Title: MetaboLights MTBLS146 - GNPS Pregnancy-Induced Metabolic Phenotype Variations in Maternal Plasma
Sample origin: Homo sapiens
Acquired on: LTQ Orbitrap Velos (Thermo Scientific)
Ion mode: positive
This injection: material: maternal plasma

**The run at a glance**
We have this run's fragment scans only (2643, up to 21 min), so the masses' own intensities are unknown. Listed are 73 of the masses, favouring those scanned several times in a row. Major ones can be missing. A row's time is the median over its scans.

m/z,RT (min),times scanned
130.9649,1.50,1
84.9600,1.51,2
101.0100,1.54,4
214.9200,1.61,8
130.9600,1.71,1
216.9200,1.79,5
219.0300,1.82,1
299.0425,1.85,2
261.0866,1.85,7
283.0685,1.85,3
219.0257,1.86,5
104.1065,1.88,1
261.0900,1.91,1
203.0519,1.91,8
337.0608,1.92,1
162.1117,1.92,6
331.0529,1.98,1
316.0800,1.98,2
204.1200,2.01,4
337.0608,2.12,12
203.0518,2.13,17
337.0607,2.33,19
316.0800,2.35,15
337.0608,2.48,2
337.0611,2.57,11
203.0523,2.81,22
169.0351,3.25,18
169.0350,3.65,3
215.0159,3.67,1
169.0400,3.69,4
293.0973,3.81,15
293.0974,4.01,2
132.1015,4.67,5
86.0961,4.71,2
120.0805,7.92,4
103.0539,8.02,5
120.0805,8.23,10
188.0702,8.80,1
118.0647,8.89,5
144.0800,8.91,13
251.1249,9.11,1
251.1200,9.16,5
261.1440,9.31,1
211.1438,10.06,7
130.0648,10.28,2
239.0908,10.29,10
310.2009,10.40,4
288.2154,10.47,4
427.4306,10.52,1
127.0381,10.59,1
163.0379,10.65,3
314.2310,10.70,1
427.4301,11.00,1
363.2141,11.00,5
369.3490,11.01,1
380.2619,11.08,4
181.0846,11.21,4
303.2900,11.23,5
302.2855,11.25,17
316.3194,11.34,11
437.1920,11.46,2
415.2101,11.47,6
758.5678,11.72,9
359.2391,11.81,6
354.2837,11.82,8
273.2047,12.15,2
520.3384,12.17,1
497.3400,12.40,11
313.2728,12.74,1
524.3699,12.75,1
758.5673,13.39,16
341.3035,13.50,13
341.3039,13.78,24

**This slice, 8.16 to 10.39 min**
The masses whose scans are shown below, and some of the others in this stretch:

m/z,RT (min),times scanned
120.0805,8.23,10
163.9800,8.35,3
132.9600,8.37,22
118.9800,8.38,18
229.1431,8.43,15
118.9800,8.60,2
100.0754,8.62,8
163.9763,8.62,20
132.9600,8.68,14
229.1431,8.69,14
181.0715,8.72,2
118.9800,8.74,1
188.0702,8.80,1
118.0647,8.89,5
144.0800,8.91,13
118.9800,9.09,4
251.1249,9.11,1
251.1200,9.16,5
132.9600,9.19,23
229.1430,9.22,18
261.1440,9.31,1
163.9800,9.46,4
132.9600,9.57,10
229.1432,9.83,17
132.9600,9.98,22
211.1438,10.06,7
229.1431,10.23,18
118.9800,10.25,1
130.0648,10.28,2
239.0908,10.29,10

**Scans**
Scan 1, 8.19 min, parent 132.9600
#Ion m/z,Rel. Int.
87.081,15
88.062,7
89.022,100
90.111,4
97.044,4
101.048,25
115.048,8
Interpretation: Likely inorganic or metal-containing ion. This scan alone may not settle the call. Estimated probability 0.78.

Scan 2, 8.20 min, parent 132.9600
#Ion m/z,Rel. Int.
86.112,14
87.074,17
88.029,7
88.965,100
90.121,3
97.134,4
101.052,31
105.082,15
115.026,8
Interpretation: Likely inorganic or metal-containing ion. This scan alone may not settle the call. Estimated probability 0.78.

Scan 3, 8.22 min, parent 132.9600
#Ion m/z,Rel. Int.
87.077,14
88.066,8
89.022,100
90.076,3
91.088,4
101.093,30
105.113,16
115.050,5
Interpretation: Likely inorganic or metal-containing ion. This scan alone may not settle the call. Estimated probability 0.78.

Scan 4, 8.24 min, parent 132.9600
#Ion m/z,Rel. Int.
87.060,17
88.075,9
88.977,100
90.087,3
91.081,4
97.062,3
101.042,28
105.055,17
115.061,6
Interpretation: Likely inorganic or metal-containing ion. This scan alone may not settle the call. Estimated probability 0.78.

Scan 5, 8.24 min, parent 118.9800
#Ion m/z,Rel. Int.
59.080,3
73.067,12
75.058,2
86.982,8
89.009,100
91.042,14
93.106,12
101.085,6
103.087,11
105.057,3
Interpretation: Likely inorganic or metal-containing ion. This scan alone may not settle the call. Estimated probability 0.78.

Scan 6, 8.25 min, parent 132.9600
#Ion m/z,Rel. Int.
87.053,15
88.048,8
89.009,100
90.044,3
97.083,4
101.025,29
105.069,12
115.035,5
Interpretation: Likely inorganic or metal-containing ion. This scan alone may not settle the call. Estimated probability 0.78.

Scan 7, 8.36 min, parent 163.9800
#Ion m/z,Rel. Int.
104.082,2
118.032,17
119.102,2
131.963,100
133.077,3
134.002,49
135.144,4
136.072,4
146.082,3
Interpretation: Likely inorganic or metal-containing ion. This scan alone may not settle the call. Estimated probability 0.78.

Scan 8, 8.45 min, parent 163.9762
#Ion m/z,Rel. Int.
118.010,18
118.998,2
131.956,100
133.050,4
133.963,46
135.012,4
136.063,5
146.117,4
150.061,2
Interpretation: Likely inorganic or metal-containing ion. This scan alone may not settle the call. Estimated probability 0.69.

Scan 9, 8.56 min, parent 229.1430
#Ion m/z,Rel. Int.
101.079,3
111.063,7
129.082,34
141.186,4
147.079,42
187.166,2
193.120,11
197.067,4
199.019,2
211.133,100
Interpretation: C12H21O4+; most likely C12H20O4 as [M+H]+. No structure assigned. Estimated probability 0.71.
Peak assignments:
  211.133 C12H19O3+ (H2O lost)

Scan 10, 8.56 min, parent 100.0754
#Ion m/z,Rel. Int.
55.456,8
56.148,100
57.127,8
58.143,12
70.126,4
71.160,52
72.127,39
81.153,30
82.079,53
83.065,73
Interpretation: Tentative composition C5H10NO+. This scan alone may not settle the call. Much of the strong signal is not assigned to this ion.

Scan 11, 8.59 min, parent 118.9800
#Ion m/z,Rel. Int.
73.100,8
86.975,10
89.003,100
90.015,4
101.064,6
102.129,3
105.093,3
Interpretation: Likely inorganic or metal-containing ion. This scan alone may not settle the call. Estimated probability 0.78.

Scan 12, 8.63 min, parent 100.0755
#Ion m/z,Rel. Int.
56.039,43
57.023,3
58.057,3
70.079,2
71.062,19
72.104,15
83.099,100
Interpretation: Tentative composition C5H10NO+. This scan alone may not settle the call. Much of the strong signal is not assigned to this ion.

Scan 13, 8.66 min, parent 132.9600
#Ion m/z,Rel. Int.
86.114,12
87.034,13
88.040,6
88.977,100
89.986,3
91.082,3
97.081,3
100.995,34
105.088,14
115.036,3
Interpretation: Likely inorganic or metal-containing ion. This scan alone may not settle the call. Estimated probability 0.78.

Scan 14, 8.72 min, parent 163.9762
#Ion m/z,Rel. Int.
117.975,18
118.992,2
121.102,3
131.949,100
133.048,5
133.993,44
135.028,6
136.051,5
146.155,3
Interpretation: Likely inorganic or metal-containing ion. This scan alone may not settle the call. Estimated probability 0.66.

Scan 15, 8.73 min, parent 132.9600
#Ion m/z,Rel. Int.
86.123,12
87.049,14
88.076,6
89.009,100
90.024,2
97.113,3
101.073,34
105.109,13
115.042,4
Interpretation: Likely inorganic or metal-containing ion. This scan alone may not settle the call. Estimated probability 0.78.

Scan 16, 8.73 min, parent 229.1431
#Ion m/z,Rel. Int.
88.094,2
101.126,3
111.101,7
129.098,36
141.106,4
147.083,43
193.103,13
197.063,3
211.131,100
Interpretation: C12H21O4+; most likely C12H20O4 as [M+H]+. No structure assigned. Estimated probability 0.71.
Peak assignments:
  211.131 C12H19O3+ (H2O lost)

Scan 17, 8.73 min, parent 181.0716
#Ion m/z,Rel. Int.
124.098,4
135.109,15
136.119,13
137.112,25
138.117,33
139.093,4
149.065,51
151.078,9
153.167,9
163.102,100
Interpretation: The ion is C7H9N4O2+. This scan alone may not settle the call. Much of the strong signal is not assigned to this ion.

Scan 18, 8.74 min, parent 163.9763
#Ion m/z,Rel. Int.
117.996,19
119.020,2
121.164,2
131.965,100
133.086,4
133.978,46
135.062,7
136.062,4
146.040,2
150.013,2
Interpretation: Likely inorganic or metal-containing ion. Estimated probability 0.80.

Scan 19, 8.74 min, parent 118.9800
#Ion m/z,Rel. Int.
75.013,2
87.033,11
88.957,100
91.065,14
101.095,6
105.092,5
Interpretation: Likely inorganic or metal-containing ion. This scan alone may not settle the call. Estimated probability 0.78.

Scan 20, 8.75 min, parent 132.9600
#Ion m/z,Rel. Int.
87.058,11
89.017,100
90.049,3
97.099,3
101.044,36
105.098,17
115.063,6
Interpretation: Likely inorganic or metal-containing ion. This scan alone may not settle the call. Estimated probability 0.78.

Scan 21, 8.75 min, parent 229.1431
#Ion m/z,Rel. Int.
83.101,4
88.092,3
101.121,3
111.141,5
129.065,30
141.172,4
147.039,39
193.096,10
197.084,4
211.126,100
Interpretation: Tentative composition C12H21O4+. This scan alone may not settle the call. Much of the strong signal is not assigned to this ion.

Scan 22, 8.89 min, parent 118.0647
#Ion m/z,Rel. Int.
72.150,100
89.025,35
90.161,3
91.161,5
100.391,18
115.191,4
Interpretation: Tentative composition C8H8N+. This scan alone may not settle the call. Much of the strong signal is not assigned to this ion.

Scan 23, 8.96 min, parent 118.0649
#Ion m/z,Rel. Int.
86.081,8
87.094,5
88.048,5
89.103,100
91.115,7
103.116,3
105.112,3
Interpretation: Tentative composition C8H8N+. This scan alone may not settle the call. Much of the strong signal is not assigned to this ion.

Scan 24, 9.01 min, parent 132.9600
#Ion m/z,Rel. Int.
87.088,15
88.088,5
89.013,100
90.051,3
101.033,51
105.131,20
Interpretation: Likely inorganic or metal-containing ion. This scan alone may not settle the call. Estimated probability 0.78.

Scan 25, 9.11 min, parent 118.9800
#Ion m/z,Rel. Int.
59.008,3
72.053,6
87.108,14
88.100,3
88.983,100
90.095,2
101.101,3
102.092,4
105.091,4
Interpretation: Likely inorganic or metal-containing ion. This scan alone may not settle the call. Estimated probability 0.78.

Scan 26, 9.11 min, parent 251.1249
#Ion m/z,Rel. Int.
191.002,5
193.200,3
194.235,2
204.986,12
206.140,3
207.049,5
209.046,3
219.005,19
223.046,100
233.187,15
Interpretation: Tentative composition C12H20NaO4+. Another ion of the same compound would help confirm this. Much of the strong signal is not assigned to this ion.

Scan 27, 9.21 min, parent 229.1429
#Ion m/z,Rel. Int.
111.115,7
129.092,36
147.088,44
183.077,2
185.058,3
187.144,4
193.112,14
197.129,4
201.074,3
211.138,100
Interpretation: Tentative composition C12H21O4+. Much of the strong signal is not assigned to this ion.

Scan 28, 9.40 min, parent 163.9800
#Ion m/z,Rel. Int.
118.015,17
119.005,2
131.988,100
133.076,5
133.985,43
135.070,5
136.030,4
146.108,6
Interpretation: Reads as iron adduct ion (FeC6H6NO+). This scan alone may not settle the call. Estimated probability 0.89.

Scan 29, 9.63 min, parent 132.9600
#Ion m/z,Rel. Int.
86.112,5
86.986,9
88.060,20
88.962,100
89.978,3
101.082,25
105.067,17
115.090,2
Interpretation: Likely inorganic or metal-containing ion. Estimated probability 0.80.

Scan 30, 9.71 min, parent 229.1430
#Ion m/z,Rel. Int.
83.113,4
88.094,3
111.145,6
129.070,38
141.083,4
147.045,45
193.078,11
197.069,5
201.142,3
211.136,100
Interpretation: Tentative composition C12H21O4+. This scan alone may not settle the call. Much of the strong signal is not assigned to this ion.

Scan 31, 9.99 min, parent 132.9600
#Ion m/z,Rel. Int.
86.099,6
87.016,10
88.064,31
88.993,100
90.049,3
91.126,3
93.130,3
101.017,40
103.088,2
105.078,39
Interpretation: Likely inorganic or metal-containing ion. This scan alone may not settle the call. Estimated probability 0.78.

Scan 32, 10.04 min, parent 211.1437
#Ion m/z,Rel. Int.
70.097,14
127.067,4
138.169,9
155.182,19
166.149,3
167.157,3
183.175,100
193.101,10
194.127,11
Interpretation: Tentative composition C11H19N2O2+. This scan alone may not settle the call. Much of the strong signal is not assigned to this ion.

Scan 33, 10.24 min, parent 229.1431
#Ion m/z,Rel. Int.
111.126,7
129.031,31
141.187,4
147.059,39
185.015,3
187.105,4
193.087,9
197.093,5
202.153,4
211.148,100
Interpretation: The ion is C12H21O4+. This scan alone may not settle the call. Much of the strong signal is not assigned to this ion.

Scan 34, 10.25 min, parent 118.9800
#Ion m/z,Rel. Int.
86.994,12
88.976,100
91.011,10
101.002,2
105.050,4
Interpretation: Likely inorganic or metal-containing ion. Estimated probability 0.80.

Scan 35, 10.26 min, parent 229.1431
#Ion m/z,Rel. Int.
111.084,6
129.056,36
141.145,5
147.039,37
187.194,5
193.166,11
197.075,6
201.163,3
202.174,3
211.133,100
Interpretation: C12H21O4+; most likely C12H20O4 as [M+H]+. No structure assigned. This scan alone may not settle the call. Estimated probability 0.70.
Peak assignments:
  129.056 C6H9O3+
  211.133 C12H19O3+ (H2O lost)

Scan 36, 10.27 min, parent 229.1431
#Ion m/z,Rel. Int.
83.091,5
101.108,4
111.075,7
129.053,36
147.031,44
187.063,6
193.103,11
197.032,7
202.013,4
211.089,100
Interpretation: Tentative composition C12H21O4+. This scan alone may not settle the call. Much of the strong signal is not assigned to this ion.

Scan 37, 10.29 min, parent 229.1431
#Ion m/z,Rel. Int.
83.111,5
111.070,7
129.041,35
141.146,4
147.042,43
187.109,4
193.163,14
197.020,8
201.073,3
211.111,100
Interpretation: Tentative composition C12H21O4+. This scan alone may not settle the call. Much of the strong signal is not assigned to this ion.

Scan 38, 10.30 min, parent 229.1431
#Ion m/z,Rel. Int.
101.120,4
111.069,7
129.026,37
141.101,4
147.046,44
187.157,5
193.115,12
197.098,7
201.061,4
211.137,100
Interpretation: The ion is C12H21O4+. This scan alone may not settle the call. Much of the strong signal is not assigned to this ion.

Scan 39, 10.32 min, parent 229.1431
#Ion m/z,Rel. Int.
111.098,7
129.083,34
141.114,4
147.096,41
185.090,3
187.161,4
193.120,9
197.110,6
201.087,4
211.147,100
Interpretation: Tentative composition C12H21O4+. This scan alone may not settle the call. Much of the strong signal is not assigned to this ion.

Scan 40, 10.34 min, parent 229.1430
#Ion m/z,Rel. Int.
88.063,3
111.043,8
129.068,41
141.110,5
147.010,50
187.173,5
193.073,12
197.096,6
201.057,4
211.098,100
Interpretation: Tentative composition C12H21O4+. This scan alone may not settle the call. Much of the strong signal is not assigned to this ion.

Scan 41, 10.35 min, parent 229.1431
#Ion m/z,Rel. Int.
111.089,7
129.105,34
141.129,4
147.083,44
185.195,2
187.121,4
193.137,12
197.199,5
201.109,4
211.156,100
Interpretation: Tentative composition C12H21O4+. This scan alone may not settle the call. Much of the strong signal is not assigned to this ion.

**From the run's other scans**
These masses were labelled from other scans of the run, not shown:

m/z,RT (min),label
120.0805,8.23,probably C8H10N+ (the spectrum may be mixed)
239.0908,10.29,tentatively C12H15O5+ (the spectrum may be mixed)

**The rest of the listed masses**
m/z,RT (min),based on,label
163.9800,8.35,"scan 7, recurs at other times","probably an inorganic or metal-containing ion (perhaps background, or a peak's tail)"
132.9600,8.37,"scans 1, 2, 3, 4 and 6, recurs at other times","probably an inorganic or metal-containing ion (perhaps background, or a peak's tail)"
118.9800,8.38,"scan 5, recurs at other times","probably an inorganic or metal-containing ion (perhaps background, or a peak's tail)"
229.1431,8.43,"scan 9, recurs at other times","probably C12H20O4 [M+H]+ (perhaps background, or a peak's tail)"
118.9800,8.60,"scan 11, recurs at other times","probably an inorganic or metal-containing ion (perhaps background, or a peak's tail)"
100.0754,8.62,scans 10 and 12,tentatively C5H10NO+ (the spectrum may be mixed)
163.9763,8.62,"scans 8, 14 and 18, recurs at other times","probably an inorganic or metal-containing ion (perhaps background, or a peak's tail)"
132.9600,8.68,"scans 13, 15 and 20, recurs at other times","probably an inorganic or metal-containing ion (perhaps background, or a peak's tail)"
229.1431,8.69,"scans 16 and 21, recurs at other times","probably C12H20O4 [M+H]+ (perhaps background, or a peak's tail)"
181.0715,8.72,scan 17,probably C7H9N4O2+ (the spectrum may be mixed)
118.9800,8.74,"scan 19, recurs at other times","probably an inorganic or metal-containing ion (perhaps background, or a peak's tail)"
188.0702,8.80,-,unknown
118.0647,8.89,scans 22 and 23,tentatively C8H8N+ (the spectrum may be mixed)
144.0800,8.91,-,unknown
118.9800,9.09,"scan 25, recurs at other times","probably an inorganic or metal-containing ion (perhaps background, or a peak's tail)"
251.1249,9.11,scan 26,tentatively C12H20NaO4+ (the spectrum may be mixed)
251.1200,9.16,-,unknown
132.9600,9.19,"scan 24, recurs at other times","probably an inorganic or metal-containing ion (perhaps background, or a peak's tail)"
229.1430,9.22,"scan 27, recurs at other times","tentatively C12H21O4+ (the spectrum may be mixed) (perhaps background, or a peak's tail)"
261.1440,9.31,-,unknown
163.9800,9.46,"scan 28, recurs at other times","probably an iron adduct ion (perhaps background, or a peak's tail)"
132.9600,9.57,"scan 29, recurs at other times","probably an inorganic or metal-containing ion (perhaps background, or a peak's tail)"
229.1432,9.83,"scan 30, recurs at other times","tentatively C12H21O4+ (the spectrum may be mixed) (perhaps background, or a peak's tail)"
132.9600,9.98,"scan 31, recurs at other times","probably an inorganic or metal-containing ion (perhaps background, or a peak's tail)"
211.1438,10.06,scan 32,tentatively C11H19N2O2+ (the spectrum may be mixed)
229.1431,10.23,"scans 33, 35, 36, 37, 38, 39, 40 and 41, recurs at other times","probably C12H20O4 [M+H]+ (perhaps background, or a peak's tail)"
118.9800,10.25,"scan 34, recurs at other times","probably an inorganic or metal-containing ion (perhaps background, or a peak's tail)"
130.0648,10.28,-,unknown